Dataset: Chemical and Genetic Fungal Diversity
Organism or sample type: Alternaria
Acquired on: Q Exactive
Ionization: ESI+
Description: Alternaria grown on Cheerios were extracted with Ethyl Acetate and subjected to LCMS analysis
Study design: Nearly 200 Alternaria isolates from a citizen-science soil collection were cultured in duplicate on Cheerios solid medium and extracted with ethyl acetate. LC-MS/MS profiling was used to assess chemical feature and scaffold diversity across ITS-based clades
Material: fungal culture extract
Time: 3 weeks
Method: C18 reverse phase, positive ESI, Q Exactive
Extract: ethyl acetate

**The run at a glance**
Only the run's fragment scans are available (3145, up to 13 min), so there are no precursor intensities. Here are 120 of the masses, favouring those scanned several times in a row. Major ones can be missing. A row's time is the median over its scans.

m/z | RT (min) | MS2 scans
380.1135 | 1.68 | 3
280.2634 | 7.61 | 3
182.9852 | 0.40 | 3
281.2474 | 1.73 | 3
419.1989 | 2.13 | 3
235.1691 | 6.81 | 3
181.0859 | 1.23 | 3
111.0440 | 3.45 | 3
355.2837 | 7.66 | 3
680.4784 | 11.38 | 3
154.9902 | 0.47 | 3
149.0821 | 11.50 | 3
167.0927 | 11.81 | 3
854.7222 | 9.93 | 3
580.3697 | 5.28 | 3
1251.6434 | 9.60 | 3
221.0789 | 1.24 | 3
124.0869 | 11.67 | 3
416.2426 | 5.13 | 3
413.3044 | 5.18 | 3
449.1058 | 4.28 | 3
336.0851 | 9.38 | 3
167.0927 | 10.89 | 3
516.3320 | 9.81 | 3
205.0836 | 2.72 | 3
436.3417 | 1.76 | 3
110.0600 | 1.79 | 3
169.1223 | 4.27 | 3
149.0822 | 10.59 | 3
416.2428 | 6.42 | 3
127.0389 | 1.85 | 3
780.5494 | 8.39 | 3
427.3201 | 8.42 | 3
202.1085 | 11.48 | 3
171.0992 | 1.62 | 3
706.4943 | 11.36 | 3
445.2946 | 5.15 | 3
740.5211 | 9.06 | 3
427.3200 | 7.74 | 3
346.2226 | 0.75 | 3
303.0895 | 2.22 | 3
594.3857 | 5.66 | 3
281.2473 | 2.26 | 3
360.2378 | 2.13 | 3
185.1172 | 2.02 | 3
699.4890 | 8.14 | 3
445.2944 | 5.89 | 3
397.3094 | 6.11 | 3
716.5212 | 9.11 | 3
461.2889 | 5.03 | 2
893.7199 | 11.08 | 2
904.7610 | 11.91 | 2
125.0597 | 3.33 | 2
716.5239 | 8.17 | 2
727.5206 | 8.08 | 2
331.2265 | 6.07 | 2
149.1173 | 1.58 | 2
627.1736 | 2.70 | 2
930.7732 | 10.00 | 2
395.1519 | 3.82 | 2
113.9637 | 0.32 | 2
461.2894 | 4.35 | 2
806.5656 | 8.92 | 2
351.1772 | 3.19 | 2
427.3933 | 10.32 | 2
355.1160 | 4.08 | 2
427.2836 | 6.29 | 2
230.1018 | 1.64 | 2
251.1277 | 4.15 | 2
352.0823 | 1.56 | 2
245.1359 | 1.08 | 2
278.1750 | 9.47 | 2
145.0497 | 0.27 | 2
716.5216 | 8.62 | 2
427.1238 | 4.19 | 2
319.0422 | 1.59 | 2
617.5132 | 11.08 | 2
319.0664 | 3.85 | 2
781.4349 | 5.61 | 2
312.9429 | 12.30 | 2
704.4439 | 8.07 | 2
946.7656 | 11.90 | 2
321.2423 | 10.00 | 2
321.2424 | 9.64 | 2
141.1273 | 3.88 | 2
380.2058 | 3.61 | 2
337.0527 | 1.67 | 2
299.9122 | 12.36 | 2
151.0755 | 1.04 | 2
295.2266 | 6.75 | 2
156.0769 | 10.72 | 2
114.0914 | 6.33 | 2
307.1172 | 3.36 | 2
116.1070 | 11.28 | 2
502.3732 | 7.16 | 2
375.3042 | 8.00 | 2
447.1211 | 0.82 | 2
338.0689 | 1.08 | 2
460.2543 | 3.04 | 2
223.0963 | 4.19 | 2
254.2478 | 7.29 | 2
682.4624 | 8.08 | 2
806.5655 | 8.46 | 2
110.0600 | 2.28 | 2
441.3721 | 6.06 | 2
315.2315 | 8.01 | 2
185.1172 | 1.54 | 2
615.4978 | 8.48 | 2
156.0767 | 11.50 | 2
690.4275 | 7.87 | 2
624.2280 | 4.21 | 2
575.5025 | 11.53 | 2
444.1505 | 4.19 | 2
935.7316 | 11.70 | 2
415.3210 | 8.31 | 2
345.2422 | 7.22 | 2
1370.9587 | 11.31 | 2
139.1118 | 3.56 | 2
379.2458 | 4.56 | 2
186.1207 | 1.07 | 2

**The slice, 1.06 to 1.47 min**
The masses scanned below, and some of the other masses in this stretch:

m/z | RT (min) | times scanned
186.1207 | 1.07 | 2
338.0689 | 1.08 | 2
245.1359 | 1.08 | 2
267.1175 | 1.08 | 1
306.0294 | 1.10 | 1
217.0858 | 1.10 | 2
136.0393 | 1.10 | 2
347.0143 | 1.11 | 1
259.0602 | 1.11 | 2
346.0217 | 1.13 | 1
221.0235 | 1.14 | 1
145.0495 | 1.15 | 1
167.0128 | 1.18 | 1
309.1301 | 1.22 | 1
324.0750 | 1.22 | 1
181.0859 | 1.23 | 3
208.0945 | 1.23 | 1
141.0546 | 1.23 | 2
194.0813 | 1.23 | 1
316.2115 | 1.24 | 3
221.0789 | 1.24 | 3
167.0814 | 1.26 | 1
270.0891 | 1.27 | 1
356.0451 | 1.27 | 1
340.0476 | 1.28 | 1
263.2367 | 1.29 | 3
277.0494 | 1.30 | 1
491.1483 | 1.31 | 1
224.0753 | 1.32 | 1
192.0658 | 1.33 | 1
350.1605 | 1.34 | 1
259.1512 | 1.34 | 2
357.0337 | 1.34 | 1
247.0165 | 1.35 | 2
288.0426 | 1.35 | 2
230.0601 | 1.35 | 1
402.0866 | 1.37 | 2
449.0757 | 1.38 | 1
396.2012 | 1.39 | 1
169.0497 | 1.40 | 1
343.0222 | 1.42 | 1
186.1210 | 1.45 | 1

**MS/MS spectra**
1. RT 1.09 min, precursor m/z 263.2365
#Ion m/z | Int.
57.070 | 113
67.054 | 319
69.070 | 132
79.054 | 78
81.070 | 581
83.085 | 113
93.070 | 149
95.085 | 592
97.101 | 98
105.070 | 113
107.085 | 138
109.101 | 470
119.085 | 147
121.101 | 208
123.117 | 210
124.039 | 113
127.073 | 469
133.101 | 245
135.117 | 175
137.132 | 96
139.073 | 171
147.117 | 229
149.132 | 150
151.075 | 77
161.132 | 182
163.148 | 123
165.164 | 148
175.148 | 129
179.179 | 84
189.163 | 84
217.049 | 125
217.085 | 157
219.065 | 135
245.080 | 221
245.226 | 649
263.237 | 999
Ion formula C18H31O+; adduct and structure open. Class: Fatty Acyls.
Peak formulas, by exact mass:
57.070 C4H9+
67.054 C5H7+ (loss of C13H24O)
69.070 C5H9+ (loss of C13H22O)
79.054 C6H7+ (loss of C12H24O)
81.070 C6H9+ (loss of C12H22O)
83.085 C6H11+ (loss of C12H20O)
93.070 C7H9+ (loss of C11H22O)
95.085 C7H11+ (loss of C11H20O)
97.101 C7H13+ (loss of C11H18O)
105.070 C8H9+ (loss of C10H22O)
107.085 C8H11+ (loss of C10H20O)
109.101 C8H13+ (loss of C10H18O)
119.085 C9H11+ (loss of C9H20O)
121.101 C9H13+ (loss of C9H18O)
123.117 C9H15+ (loss of C9H16O)
133.101 C10H13+ (loss of C8H18O)
135.117 C10H15+ (loss of C8H16O)
137.132 C10H17+ (loss of C8H14O)
147.117 C11H15+ (loss of C7H16O)
149.132 C11H17+ (loss of C7H14O)
161.132 C12H17+ (loss of C6H14O)
163.148 C12H19+ (loss of C6H12O)
165.164 C12H21+ (loss of C6H10O)
175.148 C13H19+ (loss of C5H12O)
179.179 C13H23+ (loss of C5H8O)
189.163 C14H21+ (loss of C4H10O)
245.226 C18H29+ (loss of H2O)
263.237 C18H31O+ (precursor)

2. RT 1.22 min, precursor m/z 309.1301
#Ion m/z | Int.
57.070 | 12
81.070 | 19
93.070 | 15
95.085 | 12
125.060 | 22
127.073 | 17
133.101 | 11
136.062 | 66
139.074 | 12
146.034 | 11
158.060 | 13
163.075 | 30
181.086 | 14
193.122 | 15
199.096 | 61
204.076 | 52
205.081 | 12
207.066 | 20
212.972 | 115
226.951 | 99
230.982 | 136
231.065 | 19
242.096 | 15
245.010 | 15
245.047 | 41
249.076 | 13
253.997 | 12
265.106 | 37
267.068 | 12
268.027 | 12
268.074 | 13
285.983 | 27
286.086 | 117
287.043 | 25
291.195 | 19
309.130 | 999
Best ion formula, uncertain: C14H22NaO6+. This scan alone may not settle the call.

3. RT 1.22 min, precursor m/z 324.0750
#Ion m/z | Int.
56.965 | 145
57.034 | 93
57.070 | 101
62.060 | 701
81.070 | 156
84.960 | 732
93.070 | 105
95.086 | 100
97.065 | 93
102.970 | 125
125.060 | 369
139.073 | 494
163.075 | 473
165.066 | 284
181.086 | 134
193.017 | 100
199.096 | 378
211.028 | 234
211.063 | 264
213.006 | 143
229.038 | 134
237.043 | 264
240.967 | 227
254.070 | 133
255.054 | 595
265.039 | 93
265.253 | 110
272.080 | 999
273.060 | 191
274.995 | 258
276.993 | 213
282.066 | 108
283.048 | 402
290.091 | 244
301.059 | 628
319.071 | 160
Probably not a sample metabolite as such: calcium adduct ion, CaC13H18NO6+.

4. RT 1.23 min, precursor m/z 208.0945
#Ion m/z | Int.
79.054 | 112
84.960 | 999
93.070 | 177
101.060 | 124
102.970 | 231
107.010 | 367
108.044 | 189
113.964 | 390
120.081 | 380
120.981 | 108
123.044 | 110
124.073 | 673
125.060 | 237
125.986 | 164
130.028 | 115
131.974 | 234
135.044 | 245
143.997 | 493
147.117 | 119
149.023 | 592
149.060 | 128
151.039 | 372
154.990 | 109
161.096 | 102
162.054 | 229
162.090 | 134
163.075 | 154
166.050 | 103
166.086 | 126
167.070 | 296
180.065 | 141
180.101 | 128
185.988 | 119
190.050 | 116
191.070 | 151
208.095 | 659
Ion formula C9H15NNaO3+; adduct and structure open. Another ion of the same compound would help confirm this.

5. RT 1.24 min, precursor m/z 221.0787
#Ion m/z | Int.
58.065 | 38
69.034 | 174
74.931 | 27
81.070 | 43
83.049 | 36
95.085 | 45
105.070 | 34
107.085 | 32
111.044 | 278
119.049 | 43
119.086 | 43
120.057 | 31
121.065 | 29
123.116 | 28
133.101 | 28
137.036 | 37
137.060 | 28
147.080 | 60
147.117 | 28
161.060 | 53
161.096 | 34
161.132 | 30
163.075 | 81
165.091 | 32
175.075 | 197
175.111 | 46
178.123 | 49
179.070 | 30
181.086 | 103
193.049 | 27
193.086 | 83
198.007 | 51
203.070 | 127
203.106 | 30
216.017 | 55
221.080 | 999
Possibly a dimer of the ion at 111.044. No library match. No formula scored well. Small ions: 137.060 C8H9O2+, 133.101 C10H13+, 121.065 C8H9O+, 119.086 C9H11+, 111.044 C6H7O2+, 107.085 C8H11+, 105.070 C8H9+, 95.085 C7H11+, 83.049 C5H7O+, 81.070 C6H9+, 69.034 C4H5O+, 58.065 C3H8N+.

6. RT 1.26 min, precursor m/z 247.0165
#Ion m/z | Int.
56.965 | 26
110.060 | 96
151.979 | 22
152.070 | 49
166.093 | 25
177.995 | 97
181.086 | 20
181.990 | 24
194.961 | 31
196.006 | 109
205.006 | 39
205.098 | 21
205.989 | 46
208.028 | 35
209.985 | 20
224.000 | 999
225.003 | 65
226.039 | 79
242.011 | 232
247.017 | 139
Likely metal adduct ion.

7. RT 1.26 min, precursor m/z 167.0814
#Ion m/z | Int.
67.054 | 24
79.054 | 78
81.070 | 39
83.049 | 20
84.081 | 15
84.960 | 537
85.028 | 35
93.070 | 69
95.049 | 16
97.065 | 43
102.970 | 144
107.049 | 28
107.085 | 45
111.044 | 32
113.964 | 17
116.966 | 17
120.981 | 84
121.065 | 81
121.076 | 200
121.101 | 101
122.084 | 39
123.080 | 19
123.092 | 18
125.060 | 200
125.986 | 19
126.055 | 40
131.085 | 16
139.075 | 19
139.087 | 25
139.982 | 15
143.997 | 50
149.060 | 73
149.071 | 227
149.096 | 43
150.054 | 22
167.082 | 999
Likely formula C8H10N2O2 ([M+H]+, ion C8H11N2O2+).

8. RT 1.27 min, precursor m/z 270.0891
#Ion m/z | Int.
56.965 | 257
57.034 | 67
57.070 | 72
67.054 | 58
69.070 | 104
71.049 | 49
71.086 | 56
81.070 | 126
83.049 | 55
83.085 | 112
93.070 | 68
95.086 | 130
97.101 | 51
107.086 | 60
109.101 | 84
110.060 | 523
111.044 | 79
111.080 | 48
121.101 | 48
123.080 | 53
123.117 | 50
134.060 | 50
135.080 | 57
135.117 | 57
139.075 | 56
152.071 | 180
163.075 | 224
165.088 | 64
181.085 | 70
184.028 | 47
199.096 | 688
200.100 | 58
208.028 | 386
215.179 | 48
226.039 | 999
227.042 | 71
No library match. Candidate ion formulas, none certain: C12H17NO4P+ 0.29. Small ions: 152.071 C8H10NO2+, 135.117 C10H15+, 135.080 C9H11O+, 123.117 C9H15+, 123.080 C8H11O+, 111.044 C6H7O2+, 110.060 C6H8NO+, 109.101 C8H13+, 107.086 C8H11+, 97.101 C7H13+, 95.086 C7H11+, 93.070 C7H9+, 83.085 C6H11+, 83.049 C5H7O+, 81.070 C6H9+, 71.086 C5H11+, 69.070 C5H9+, 67.054 C5H7+, 57.070 C4H9+, 57.034 C3H5O+.

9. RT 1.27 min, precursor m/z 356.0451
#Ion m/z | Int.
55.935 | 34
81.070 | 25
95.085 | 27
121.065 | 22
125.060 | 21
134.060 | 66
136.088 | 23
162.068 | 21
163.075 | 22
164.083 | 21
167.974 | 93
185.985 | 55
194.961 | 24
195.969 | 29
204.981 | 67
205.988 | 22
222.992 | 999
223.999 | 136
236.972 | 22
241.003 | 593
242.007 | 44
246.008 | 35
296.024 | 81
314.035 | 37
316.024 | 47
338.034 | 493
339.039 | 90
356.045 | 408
Best ion formula, uncertain: C16H16Cl2NO4+.
Peak formulas, by exact mass:
134.060 C8H8NO+
204.981 C8H7Cl2O2+ (loss of C8H9NO2)
222.992 C8H9Cl2O3+ (loss of C8H7NO)
241.003 C8H11Cl2O4+ (loss of C8H5N)
296.024 C14H12Cl2NO2+ (loss of C2H4O2)
338.034 C16H14Cl2NO3+ (loss of H2O)
356.045 C16H16Cl2NO4+ (precursor)

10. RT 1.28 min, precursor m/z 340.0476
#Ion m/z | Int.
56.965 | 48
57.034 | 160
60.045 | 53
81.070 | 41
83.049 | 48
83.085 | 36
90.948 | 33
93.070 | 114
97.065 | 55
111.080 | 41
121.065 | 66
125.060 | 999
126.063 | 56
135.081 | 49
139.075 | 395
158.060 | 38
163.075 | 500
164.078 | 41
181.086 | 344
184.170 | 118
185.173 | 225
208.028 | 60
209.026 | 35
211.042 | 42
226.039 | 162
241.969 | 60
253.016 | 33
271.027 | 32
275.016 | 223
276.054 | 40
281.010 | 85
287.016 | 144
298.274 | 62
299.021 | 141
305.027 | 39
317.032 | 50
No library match. Candidate ion formulas, none certain: C14H14NO7S+ 0.47. Small ions: 125.060 C7H9O2+, 121.065 C8H9O+, 97.065 C6H9O+, 93.070 C7H9+, 60.045 C2H6NO+, 57.034 C3H5O+.

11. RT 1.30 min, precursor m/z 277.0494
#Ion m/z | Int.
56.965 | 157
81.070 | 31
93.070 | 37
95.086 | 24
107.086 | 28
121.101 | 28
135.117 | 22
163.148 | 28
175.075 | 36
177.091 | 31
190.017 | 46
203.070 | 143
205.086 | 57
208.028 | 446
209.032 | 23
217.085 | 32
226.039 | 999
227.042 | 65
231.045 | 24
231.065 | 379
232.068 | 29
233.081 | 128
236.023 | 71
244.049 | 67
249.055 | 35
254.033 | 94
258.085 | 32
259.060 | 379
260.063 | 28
Likely metal adduct ion.

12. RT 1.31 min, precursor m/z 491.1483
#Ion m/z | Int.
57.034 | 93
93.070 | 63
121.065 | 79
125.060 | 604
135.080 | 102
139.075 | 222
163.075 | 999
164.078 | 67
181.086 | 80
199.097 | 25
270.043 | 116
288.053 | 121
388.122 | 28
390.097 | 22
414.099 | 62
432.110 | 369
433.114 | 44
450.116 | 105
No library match. Candidate ion formulas, none certain: C23H27N2O8S+ 0.34. Small ions: 135.080 C9H11O+, 125.060 C7H9O2+, 121.065 C8H9O+, 93.070 C7H9+, 57.034 C3H5O+.

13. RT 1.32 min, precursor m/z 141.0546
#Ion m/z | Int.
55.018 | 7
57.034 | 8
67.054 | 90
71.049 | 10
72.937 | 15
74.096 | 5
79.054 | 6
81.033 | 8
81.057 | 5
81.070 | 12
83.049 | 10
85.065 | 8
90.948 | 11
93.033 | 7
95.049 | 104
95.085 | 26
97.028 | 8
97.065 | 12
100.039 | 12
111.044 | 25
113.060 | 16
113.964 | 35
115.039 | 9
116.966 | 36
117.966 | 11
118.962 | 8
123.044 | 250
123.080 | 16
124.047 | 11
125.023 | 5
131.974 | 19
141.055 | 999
Likely formula C7H8O3 ([M+H]+, ion C7H9O3+).
Peak formulas, by exact mass:
67.054 C5H7+ (loss of C2H2O3)
71.049 C4H7O+ (loss of C3H2O2)
95.049 C6H7O+ (loss of CH2O2)
97.065 C6H9O+ (loss of CO2)
111.044 C6H7O2+ (loss of CH2O)
113.060 C6H9O2+ (loss of CO)
123.044 C7H7O2+ (loss of H2O)
141.055 C7H9O3+ (precursor)

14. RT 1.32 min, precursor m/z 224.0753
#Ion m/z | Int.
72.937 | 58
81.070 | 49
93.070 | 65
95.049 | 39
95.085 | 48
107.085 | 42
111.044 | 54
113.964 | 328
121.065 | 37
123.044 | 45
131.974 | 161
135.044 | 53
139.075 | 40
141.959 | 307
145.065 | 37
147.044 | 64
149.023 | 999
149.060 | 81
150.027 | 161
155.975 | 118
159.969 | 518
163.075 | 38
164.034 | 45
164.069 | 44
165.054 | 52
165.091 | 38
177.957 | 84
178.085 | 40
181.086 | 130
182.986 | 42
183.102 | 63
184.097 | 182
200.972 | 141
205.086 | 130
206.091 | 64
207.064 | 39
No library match. No formula scored well. Small ions: 111.044 C6H7O2+, 93.070 C7H9+.

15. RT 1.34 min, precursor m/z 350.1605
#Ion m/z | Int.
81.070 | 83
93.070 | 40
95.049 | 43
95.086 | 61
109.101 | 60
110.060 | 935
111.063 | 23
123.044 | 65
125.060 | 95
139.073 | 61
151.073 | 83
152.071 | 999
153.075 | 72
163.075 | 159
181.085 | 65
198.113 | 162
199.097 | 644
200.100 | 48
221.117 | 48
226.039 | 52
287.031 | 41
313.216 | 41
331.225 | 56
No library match. Candidate ion formulas, none certain: C18H24NO6+ 0.11. Small ions: 152.071 C8H10NO2+, 125.060 C7H9O2+, 123.044 C7H7O2+, 110.060 C6H8NO+, 109.101 C8H13+, 95.086 C7H11+, 81.070 C6H9+.

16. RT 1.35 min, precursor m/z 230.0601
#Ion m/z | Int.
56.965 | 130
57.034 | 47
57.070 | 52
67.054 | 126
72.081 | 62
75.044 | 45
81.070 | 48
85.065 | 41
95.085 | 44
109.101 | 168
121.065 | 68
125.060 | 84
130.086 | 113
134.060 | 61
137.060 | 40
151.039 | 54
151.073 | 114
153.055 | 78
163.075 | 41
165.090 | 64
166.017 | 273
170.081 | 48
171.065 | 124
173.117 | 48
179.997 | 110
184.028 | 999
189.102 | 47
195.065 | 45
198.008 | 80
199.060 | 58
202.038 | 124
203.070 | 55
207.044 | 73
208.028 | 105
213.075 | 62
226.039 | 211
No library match. No formula scored well. Small ions: 171.065 C8H11O4+, 153.055 C8H9O3+, 130.086 C6H12NO2+, 125.060 C7H9O2+, 72.081 C4H10N+, 67.054 C5H7+, 57.070 C4H9+.

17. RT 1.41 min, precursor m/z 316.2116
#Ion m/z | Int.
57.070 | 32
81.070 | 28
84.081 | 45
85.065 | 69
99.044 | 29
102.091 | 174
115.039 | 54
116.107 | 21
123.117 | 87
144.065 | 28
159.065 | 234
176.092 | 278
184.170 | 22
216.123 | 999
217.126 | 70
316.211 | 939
Tentatively COC(=O)CCC(=O)OCCN1C(C)(C)CC(O)CC1(C)C (C16H29NO5, [M+H]+).
Ranked candidates for C16H29NO5 [M+H]+:
COC(=O)CCC(=O)OCCN1C(C)(C)CC(O)CC1(C)C, p=66%
C=C(CC(=O)OC)OOCCN1C(C)(C)CC(O)CC1(C)C, p=6%
COC(=O)CCC(=O)OCCN1C(C)(C)CCC(O)C1(C)C, p=3%
not listed, p=25%
Peak formulas, by exact mass:
84.081 C5H10N+
85.065 C5H9O+
102.091 C5H12NO+
115.039 C5H7O3+
123.117 C9H15+ (loss of C7H15NO5)
159.065 C7H11O4+ (loss of C9H19NO)
176.092 C7H14NO4+ (loss of C9H16O)
216.123 C10H18NO4+ (loss of C6H12O)
316.211 C16H30NO5+ (precursor)

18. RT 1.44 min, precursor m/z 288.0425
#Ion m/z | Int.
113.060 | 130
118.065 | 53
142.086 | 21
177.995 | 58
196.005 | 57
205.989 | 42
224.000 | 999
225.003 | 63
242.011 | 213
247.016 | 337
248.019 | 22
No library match. No formula scored well. Small ions: 118.065 C8H8N+.

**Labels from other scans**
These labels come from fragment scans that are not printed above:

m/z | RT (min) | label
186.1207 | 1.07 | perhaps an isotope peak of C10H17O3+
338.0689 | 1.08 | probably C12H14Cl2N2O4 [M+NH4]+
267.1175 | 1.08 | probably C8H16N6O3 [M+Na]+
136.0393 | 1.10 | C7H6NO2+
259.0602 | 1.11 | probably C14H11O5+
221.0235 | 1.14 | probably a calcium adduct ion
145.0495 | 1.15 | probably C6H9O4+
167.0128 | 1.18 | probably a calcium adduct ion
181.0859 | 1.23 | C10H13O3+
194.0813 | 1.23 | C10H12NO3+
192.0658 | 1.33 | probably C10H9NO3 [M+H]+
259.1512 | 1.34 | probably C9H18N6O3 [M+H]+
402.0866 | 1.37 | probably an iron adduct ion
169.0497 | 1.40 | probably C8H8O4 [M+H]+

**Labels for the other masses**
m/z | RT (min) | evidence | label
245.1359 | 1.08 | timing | probably [M+H]+ of the molecule that gives 267.1175 (C8H16N6O3)
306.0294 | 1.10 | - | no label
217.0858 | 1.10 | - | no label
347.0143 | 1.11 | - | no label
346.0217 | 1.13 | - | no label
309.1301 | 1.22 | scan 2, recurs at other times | tentatively C14H22NaO6+ (perhaps background, or a peak's tail)
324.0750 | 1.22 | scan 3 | probably a calcium adduct ion
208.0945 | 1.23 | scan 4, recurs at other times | probably C9H15NNaO3+ (perhaps background, or a peak's tail)
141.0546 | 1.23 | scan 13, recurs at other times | probably C7H8O3 [M+H]+ (perhaps background, or a peak's tail)
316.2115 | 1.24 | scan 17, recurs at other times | tentatively COC(=O)CCC(=O)OCCN1C(C)(C)CC(O)CC1(C)C, C16H29NO5 [M+H]+, usually a lab contaminant (perhaps background, or a peak's tail)
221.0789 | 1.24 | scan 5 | no label
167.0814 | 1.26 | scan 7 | probably C8H10N2O2 [M+H]+
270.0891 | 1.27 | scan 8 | no label
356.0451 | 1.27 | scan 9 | tentatively C16H16Cl2NO4+
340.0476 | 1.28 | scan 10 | no label
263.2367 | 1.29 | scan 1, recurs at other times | C18H31O+ (perhaps background, or a peak's tail)
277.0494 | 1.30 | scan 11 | probably a metal adduct ion
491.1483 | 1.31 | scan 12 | no label
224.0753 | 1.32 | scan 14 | no label
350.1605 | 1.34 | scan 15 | no label
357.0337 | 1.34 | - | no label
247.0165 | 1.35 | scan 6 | probably a metal adduct ion
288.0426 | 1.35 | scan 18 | no label
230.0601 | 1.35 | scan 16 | no label
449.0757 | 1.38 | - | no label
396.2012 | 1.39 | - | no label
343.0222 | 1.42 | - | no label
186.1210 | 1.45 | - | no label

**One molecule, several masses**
- At 1.08 min, 2 masses probably come from one molecule, C8H16N6O3: 267.1175 [M+Na]+ and 245.1359 [M+H]+.